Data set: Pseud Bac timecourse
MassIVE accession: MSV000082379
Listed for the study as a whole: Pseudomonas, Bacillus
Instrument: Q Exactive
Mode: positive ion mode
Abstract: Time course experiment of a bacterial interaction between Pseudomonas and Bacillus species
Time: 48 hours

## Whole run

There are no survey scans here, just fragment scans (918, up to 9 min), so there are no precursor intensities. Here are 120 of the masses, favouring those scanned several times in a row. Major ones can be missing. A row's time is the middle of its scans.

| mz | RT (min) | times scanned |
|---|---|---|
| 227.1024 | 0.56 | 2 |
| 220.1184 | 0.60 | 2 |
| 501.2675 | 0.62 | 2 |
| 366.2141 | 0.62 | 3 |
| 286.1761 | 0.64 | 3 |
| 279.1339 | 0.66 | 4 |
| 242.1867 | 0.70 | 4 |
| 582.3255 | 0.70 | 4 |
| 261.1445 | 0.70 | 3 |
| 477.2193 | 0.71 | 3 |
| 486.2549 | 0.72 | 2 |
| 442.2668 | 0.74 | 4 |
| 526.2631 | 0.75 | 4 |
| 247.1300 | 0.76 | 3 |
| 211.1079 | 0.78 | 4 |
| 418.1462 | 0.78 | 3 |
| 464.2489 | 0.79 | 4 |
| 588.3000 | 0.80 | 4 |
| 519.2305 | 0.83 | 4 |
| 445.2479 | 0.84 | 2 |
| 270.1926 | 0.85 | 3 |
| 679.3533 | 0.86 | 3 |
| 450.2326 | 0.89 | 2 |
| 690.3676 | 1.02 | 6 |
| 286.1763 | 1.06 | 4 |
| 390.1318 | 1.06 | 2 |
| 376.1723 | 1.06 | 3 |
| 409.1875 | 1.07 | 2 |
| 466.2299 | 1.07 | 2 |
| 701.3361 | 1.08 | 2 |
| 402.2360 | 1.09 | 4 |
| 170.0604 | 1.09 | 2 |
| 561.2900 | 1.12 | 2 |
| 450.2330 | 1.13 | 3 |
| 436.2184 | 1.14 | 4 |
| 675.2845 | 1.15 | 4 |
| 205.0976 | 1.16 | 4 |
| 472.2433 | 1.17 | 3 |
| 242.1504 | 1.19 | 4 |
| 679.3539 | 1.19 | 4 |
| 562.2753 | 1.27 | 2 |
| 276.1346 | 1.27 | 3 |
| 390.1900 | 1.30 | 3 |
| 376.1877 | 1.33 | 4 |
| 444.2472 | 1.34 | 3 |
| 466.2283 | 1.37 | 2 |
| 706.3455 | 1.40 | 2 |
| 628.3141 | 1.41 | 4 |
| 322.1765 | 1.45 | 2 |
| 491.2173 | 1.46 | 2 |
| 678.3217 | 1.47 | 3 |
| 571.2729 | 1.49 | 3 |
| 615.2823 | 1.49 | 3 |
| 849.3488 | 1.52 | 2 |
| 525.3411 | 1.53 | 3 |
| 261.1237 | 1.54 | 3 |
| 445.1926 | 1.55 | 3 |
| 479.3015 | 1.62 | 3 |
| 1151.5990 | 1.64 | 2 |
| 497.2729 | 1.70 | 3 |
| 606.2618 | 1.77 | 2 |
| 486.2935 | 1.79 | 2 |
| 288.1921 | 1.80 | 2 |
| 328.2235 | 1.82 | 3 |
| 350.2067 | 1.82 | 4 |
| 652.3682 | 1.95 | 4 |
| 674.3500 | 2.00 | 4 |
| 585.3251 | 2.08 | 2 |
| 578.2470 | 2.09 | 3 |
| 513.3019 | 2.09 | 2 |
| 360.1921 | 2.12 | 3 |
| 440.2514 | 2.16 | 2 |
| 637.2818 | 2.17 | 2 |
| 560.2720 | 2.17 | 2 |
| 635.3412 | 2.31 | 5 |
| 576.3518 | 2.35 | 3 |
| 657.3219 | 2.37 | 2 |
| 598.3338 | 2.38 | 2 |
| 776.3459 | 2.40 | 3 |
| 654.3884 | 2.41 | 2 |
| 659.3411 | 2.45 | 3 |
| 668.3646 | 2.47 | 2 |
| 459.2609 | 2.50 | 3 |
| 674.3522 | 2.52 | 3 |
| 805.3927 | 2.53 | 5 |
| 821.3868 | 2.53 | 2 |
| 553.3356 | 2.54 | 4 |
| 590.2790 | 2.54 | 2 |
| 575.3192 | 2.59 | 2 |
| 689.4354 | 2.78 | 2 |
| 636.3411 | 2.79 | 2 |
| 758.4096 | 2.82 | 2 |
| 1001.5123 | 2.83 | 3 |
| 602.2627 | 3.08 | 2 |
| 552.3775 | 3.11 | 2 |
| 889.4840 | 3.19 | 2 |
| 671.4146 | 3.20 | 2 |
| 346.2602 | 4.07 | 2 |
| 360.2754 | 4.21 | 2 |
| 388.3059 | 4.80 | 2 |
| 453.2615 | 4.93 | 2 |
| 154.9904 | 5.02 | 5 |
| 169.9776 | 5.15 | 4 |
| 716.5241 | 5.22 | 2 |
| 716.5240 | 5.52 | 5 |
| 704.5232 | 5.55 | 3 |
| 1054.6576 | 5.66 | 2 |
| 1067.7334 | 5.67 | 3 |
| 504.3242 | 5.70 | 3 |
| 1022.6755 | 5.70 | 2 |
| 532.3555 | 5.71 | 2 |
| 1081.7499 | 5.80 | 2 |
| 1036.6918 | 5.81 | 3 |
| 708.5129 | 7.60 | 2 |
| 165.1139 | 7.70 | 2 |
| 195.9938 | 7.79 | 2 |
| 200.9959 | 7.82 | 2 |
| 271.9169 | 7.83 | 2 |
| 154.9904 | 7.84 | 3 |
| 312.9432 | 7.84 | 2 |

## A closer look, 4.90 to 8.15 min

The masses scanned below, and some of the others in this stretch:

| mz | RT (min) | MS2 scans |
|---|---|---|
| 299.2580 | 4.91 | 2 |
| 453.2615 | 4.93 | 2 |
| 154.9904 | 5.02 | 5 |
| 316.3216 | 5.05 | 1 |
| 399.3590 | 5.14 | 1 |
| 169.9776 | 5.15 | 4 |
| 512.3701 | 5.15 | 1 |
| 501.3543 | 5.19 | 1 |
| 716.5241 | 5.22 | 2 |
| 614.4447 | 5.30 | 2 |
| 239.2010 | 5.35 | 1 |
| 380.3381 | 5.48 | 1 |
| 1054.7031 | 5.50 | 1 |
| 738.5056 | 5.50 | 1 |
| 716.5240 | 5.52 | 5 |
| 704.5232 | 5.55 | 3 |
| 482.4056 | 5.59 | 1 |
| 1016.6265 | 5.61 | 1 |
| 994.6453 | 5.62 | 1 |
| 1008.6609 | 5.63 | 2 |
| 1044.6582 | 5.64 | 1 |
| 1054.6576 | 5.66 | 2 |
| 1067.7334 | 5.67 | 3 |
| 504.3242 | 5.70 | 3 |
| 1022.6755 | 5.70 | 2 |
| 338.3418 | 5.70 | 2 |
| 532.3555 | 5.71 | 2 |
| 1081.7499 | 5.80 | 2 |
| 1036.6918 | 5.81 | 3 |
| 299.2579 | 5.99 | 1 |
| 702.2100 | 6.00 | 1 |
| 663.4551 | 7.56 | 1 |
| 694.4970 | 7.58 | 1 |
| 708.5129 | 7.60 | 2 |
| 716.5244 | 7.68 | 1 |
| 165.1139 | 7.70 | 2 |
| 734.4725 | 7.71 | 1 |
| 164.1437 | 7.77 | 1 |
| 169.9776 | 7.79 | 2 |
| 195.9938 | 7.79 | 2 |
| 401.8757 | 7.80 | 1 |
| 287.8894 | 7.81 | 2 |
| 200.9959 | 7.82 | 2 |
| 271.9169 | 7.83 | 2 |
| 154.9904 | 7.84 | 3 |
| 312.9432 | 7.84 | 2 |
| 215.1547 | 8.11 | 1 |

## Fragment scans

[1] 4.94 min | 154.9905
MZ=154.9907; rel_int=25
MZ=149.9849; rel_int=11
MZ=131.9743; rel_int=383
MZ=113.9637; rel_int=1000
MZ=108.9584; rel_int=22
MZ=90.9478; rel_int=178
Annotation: Likely inorganic or metal-containing ion.

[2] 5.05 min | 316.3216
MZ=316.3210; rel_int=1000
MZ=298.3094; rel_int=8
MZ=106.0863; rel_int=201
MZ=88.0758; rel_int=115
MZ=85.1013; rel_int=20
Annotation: Composition C19H42NO2+; not identified further.
Peak assignments: m/z 316.3210 C19H42NO2+ precursor; m/z 85.1013 C6H13+

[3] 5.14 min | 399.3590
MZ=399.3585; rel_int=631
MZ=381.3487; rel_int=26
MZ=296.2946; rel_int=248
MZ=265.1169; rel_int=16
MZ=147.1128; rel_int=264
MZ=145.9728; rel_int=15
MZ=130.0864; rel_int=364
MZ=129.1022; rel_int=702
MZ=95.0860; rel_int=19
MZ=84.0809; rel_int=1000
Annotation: Neutral formula C23H46N2O3 ([M+H]+); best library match Lys-C17:0, SMILES CCCCCCCCCCCCCCCCC(=O)NC(CCCCN)C(=O)O. Chain isomers are possible.
Peak assignments: m/z 399.3585 C23H47N2O3+ precursor; m/z 381.3487 C23H45N2O2+; m/z 296.2946 C19H38NO+; m/z 147.1128 C6H15N2O2+; m/z 130.0864 C6H12NO2+; m/z 129.1022 C6H13N2O+; m/z 95.0860 C7H11+; m/z 84.0809 C5H10N+

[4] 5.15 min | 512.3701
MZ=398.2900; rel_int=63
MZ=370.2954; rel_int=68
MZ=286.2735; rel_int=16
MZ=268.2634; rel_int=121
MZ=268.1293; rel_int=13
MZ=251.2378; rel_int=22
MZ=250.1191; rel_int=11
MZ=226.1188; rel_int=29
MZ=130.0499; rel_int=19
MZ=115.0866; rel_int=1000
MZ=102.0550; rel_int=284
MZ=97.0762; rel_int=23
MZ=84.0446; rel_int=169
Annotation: Ion C27H50N3O6+, likely [M+H]+ of C27H49N3O6; structure open. Class: Carboxylic acids and derivatives.
Candidates for C27H49N3O6 [M+H]+, with the chance of each: CCCCCCCCCCCCCCC(O)CC(=O)NC(CCC(=O)O)C(=O)N1CCCC1C(N)=O (in silico), p=6%; CCCCCCCCCCCCCCC(O)CC(=O)NC(CCC(=O)O)C(=O)NC1CCCNC1=O (in silico), p=4%; none of these, p=90%
Peak assignments: m/z 398.2900 C22H40NO5+; m/z 370.2954 C21H40NO4+; m/z 268.2634 C17H34NO+; m/z 115.0866 C5H11N2O+; m/z 102.0550 C4H8NO2+; m/z 84.0446 C4H6NO+

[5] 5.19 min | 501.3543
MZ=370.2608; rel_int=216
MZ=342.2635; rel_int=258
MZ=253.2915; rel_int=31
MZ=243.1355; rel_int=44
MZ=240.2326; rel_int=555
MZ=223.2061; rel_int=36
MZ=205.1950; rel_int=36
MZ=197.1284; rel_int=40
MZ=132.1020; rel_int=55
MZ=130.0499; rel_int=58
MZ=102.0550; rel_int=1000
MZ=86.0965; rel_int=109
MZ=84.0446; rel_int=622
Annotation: Ion C26H49N2O7+, likely [M+H]+ of C26H48N2O7; structure open. Class: Carboxylic acids and derivatives.
Peak assignments: m/z 370.2608 C20H36NO5+; m/z 342.2635 C19H36NO4+; m/z 240.2326 C15H30NO+; m/z 197.1284 C10H17N2O2+; m/z 132.1020 C6H14NO2+; m/z 130.0499 C5H8NO3+; m/z 102.0550 C4H8NO2+; m/z 86.0965 C5H12N+; m/z 84.0446 C4H6NO+

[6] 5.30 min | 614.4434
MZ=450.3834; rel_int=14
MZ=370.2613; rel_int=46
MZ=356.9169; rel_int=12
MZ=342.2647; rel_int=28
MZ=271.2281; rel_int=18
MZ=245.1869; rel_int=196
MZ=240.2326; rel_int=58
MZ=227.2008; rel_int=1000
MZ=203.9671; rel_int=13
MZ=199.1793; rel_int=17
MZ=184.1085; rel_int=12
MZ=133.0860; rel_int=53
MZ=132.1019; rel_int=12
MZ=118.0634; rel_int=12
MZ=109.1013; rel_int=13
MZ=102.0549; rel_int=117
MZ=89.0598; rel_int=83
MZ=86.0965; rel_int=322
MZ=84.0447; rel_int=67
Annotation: Low-mass fragments fit 133.0860 C6H13O3+, 102.0549 C4H8NO2+, 89.0598 C4H9O2+, 86.0965 C5H12N+, 84.0447 C4H6NO+. Possible markers: 86.0965 (leucine or isoleucine immonium). No formula scored well. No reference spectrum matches.

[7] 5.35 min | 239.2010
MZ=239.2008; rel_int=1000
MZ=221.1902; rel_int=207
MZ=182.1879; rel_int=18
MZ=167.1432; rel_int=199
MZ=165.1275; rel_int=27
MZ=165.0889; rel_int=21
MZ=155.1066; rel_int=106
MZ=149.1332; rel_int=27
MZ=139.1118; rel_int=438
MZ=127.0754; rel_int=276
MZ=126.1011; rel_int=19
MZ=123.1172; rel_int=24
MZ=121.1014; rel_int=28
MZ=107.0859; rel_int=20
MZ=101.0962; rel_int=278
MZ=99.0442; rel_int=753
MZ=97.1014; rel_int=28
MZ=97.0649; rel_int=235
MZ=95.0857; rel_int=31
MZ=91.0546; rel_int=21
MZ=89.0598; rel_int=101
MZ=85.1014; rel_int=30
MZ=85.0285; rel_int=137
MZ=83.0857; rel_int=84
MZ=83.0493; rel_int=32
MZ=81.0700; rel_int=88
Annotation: Composition C15H27O2+; not identified further.
Peak assignments: m/z 239.2008 C15H27O2+ precursor; m/z 221.1902 C15H25O+; m/z 167.1432 C11H19O+; m/z 155.1066 C9H15O2+; m/z 139.1118 C9H15O+; m/z 127.0754 C7H11O2+; m/z 101.0962 C6H13O+; m/z 99.0442 C5H7O2+; m/z 97.0649 C6H9O+; m/z 95.0857 C7H11+; m/z 85.1014 C6H13+; m/z 85.0285 C4H5O2+; m/z 83.0857 C6H11+; m/z 83.0493 C5H7O+; m/z 81.0700 C6H9+

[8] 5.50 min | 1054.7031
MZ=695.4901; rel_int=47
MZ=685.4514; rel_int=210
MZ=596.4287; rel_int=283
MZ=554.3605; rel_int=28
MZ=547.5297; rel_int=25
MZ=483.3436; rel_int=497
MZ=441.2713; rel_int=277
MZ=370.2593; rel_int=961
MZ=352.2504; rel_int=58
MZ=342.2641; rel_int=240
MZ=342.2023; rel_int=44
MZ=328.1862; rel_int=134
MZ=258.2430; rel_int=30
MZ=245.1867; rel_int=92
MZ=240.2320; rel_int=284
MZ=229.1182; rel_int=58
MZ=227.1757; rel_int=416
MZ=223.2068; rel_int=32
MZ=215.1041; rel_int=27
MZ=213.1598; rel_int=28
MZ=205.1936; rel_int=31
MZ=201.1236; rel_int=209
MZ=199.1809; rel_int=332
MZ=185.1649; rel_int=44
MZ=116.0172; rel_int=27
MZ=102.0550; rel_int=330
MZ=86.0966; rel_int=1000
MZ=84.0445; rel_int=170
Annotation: Composition C53H96N7O14+; not identified further.
Peak assignments: m/z 352.2504 C21H30N5+; m/z 342.2641 C19H36NO4+; m/z 342.2023 C16H28N3O5+; m/z 328.1862 C15H26N3O5+; m/z 245.1867 C12H25N2O3+; m/z 240.2320 C15H30NO+; m/z 229.1182 C10H17N2O4+; m/z 227.1757 C12H23N2O2+; m/z 201.1236 C9H17N2O3+; m/z 199.1809 C11H23N2O+; m/z 185.1649 C10H21N2O+; m/z 102.0550 C4H8NO2+; m/z 86.0966 C5H12N+; m/z 84.0445 C4H6NO+

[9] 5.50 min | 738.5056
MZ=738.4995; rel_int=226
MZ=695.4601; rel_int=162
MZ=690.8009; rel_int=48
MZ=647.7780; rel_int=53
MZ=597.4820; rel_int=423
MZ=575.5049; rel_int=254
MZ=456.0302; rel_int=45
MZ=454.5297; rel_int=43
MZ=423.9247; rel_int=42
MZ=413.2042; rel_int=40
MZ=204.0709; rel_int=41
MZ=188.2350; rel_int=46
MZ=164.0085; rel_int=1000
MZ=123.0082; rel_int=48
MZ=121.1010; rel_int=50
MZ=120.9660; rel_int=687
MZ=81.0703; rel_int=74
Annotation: Ion C39H74NNaO8P+, likely [M+Na]+ of C39H74NO8P; structure open. Class: Glycerophospholipids.
Peak assignments: m/z 738.4995 C39H74NNaO8P+ precursor; m/z 695.4601 C37H69NaO8P+; m/z 575.5049 C37H67O4+; m/z 164.0085 C2H8NNaO4P+; m/z 121.1010 C9H13+; m/z 81.0703 C6H9+

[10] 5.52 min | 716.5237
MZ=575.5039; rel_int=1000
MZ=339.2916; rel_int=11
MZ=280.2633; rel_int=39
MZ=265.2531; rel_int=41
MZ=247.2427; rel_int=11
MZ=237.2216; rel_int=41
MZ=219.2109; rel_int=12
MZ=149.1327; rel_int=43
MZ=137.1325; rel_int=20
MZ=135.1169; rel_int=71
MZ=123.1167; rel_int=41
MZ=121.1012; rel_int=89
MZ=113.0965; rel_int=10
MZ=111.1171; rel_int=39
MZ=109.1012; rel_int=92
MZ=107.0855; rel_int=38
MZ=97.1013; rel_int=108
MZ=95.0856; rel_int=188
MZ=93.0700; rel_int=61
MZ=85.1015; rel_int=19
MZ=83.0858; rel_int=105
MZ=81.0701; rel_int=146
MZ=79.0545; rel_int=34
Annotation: Appears at about the same time as scan 9, and together they fit one molecule, C39H74NO8P, as [M+Na]+ there and [M+H]+ here. [M+H]+ of PE 34:2, C39H74NO8P (rule-based lipid annotation). Only the total of carbons and double bonds is known.
Peak assignments: m/z 575.5039 C37H67O4+; m/z 265.2531 C18H33O+; m/z 237.2216 C16H29O+; m/z 149.1327 C11H17+; m/z 135.1169 C10H15+; m/z 123.1167 C9H15+; m/z 121.1012 C9H13+; m/z 109.1012 C8H13+; m/z 97.1013 C7H13+; m/z 95.0856 C7H11+; m/z 93.0700 C7H9+; m/z 83.0858 C6H11+; m/z 81.0701 C6H9+

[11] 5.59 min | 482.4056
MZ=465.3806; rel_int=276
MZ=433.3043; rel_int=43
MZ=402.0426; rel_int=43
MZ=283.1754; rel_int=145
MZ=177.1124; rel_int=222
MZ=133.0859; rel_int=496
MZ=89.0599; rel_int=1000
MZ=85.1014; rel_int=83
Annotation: Ion C25H56NO7+, likely [M+NH4]+ of C25H52O7; structure open. Class: Organooxygen compounds.
Peak assignments: m/z 465.3806 C25H53O7+; m/z 283.1754 C12H27O7+; m/z 85.1014 C6H13+

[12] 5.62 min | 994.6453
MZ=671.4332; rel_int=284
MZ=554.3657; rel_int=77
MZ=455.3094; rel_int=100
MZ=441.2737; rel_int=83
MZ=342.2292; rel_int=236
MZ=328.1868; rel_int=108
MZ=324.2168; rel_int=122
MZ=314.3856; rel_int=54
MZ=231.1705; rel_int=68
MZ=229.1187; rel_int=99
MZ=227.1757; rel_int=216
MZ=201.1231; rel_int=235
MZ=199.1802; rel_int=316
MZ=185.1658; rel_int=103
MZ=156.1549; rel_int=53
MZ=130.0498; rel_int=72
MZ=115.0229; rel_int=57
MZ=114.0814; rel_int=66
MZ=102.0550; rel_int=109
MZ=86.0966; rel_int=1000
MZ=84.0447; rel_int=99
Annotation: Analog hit: Surfactin A | CC(C)CCCCCCCC1CC(=O)NC(CCC(=O)O)C(=O)NC(CC(C)C)C(=O)NC(CC(C)C)C(=O)NC(C(C)C)C(=O)NC(CC(=O)O)C(=O)NC(CC(C)C)C(=O)NC(CC(C)C)C(=O)O1 | [M+H]+ | delta -14.0157 | -CH2. That gives C50H87N7O13 ([M+H]+). Treat the relationship as a lead only.
Peak assignments: m/z 328.1868 C15H26N3O5+; m/z 324.2168 C18H30NO4+; m/z 231.1705 C11H23N2O3+; m/z 229.1187 C10H17N2O4+; m/z 227.1757 C12H23N2O2+; m/z 201.1231 C9H17N2O3+; m/z 199.1802 C11H23N2O+; m/z 185.1658 C10H21N2O+; m/z 130.0498 C5H8NO3+; m/z 102.0550 C4H8NO2+; m/z 86.0966 C5H12N+; m/z 84.0447 C4H6NO+

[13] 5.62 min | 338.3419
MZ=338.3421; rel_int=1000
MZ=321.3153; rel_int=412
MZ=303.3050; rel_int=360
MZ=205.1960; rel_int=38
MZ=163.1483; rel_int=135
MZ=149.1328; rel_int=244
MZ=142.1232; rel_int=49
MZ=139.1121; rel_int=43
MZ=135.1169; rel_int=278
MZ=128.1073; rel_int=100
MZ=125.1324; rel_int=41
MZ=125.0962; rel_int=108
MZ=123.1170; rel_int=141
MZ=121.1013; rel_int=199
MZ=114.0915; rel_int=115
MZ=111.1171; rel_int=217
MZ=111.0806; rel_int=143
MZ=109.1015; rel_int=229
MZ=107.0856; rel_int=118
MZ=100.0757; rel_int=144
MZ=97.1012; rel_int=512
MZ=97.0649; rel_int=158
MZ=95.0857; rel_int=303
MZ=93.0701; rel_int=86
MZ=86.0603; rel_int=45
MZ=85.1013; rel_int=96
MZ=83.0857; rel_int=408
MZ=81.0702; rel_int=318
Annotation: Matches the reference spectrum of FA 22:1 amide: C22H43NO, ion [M+H]+. The chain is known only by its carbons and double bonds. (fatty acid amide).
Peak assignments: m/z 338.3421 C22H44NO+ precursor; m/z 321.3153 C22H41O+; m/z 303.3050 C22H39+; m/z 163.1483 C12H19+; m/z 149.1328 C11H17+; m/z 142.1232 C8H16NO+; m/z 139.1121 C9H15O+; m/z 135.1169 C10H15+; m/z 128.1073 C7H14NO+; m/z 125.1324 C9H17+; m/z 125.0962 C8H13O+; m/z 123.1170 C9H15+; m/z 121.1013 C9H13+; m/z 114.0915 C6H12NO+; m/z 111.1171 C8H15+; m/z 111.0806 C7H11O+; m/z 109.1015 C8H13+; m/z 107.0856 C8H11+; m/z 100.0757 C5H10NO+; m/z 97.1012 C7H13+; m/z 97.0649 C6H9O+; m/z 95.0857 C7H11+; m/z 93.0701 C7H9+; m/z 86.0603 C4H8NO+; m/z 85.1013 C6H13+; m/z 83.0857 C6H11+; m/z 81.0702 C6H9+

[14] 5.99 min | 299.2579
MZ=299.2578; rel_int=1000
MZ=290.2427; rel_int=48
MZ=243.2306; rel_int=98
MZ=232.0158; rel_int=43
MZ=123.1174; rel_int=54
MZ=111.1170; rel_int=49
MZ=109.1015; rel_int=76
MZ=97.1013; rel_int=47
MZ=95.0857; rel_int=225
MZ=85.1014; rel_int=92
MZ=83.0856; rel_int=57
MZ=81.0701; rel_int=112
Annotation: Tentatively the lipid MG 15:0 (C18H36O4, [M+H-H2O]+).
Peak assignments: m/z 299.2578 C18H35O3+ precursor; m/z 123.1174 C9H15+; m/z 111.1170 C8H15+; m/z 109.1015 C8H13+; m/z 97.1013 C7H13+; m/z 95.0857 C7H11+; m/z 85.1014 C6H13+; m/z 83.0856 C6H11+; m/z 81.0701 C6H9+

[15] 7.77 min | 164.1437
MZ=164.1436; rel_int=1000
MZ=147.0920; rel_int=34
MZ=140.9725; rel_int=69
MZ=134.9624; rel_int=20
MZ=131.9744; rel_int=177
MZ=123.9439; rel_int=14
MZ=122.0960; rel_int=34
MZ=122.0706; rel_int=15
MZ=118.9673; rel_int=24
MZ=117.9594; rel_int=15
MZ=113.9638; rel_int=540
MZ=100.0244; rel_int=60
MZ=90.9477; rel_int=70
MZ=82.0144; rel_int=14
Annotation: Ion formula probably C11H18N+. The call may need more than this one scan.

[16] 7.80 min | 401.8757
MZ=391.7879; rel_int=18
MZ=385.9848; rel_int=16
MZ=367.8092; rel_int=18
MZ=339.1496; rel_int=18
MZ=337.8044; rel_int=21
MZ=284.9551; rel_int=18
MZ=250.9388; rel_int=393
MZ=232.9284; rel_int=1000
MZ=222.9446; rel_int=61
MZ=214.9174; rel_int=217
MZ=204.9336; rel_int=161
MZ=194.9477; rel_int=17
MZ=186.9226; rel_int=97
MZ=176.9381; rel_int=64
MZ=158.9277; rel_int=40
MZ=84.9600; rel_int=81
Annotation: Likely inorganic or metal-containing ion.

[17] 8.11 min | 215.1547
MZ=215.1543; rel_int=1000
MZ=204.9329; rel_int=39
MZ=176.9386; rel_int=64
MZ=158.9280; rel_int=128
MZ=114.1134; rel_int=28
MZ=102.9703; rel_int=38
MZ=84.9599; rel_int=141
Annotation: Likely inorganic or metal-containing ion.

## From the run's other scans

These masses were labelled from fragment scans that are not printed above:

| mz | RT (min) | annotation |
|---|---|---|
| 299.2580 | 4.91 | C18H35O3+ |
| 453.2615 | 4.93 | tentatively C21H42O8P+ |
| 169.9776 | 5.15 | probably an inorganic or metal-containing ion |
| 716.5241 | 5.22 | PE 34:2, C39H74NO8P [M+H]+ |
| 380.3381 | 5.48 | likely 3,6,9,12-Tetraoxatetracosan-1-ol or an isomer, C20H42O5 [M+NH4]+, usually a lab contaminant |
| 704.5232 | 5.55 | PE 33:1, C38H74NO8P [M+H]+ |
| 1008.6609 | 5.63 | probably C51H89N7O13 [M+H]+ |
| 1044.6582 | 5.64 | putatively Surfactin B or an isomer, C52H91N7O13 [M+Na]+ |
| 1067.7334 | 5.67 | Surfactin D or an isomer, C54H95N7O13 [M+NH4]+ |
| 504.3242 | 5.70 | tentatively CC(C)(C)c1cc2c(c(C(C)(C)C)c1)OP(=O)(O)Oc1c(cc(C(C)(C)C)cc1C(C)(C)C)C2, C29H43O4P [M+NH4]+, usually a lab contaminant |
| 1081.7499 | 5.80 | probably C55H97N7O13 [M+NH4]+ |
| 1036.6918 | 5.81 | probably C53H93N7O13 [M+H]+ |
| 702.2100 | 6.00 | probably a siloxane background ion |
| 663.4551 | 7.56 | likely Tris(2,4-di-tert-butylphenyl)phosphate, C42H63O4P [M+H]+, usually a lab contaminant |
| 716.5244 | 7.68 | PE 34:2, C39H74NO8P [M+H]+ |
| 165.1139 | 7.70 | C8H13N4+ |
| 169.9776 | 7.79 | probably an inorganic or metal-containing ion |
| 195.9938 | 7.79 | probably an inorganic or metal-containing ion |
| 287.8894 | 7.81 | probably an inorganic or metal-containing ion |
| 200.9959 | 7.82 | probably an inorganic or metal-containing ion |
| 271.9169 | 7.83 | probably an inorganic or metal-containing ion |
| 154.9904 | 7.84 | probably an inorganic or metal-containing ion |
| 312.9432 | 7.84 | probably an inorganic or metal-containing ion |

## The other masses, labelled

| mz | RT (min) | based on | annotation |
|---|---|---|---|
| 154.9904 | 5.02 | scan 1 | probably an inorganic or metal-containing ion |
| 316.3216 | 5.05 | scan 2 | C19H42NO2+ |
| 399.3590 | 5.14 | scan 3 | putatively Lys-C17:0 or an isomer, C23H46N2O3 [M+H]+ |
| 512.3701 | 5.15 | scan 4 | probably C27H49N3O6 [M+H]+ |
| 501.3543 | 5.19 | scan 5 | probably C26H48N2O7 [M+H]+ |
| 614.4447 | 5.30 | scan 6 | unknown |
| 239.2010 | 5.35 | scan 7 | C15H27O2+ |
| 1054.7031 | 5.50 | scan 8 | C53H96N7O14+ |
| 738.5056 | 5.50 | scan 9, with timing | probably [M+Na]+ of the molecule that gives 716.5240 (PE 34:2) |
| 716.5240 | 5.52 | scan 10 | PE 34:2, C39H74NO8P [M+H]+ |
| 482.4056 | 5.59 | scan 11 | probably C25H52O7 [M+NH4]+ |
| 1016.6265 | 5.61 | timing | probably [M+Na]+ of the molecule that gives 994.6453 (C50H87N7O13) |
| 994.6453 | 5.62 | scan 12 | probably C50H87N7O13 [M+H]+ |
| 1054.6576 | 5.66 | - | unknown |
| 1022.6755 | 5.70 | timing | probably [M+H]+ of the molecule that gives 1044.6582 (putatively Surfactin B or an isomer) |
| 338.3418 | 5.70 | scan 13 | putatively FA 22:1 amide, C22H43NO [M+H]+, usually a lab contaminant |
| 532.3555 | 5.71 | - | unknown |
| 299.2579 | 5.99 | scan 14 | tentatively MG 15:0, C18H36O4 [M+H-H2O]+ |
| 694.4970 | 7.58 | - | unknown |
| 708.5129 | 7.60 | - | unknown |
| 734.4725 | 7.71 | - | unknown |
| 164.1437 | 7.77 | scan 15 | tentatively C11H18N+ |
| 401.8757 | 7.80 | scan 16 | probably an inorganic or metal-containing ion |
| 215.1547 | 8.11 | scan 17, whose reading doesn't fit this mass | unknown |

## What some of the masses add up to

- At 5.52 min, 2 masses probably come from one molecule, PE 34:2 (C39H74NO8P): 716.5240 [M+H]+ and 738.5056 [M+Na]+.
- At 5.62 min, 2 masses probably come from one molecule, C50H87N7O13: 994.6453 [M+H]+ and 1016.6265 [M+Na]+.
- At 5.64 min, 2 masses probably come from one molecule, putatively Surfactin B or an isomer (C52H91N7O13): 1044.6582 [M+Na]+ and 1022.6755 [M+H]+.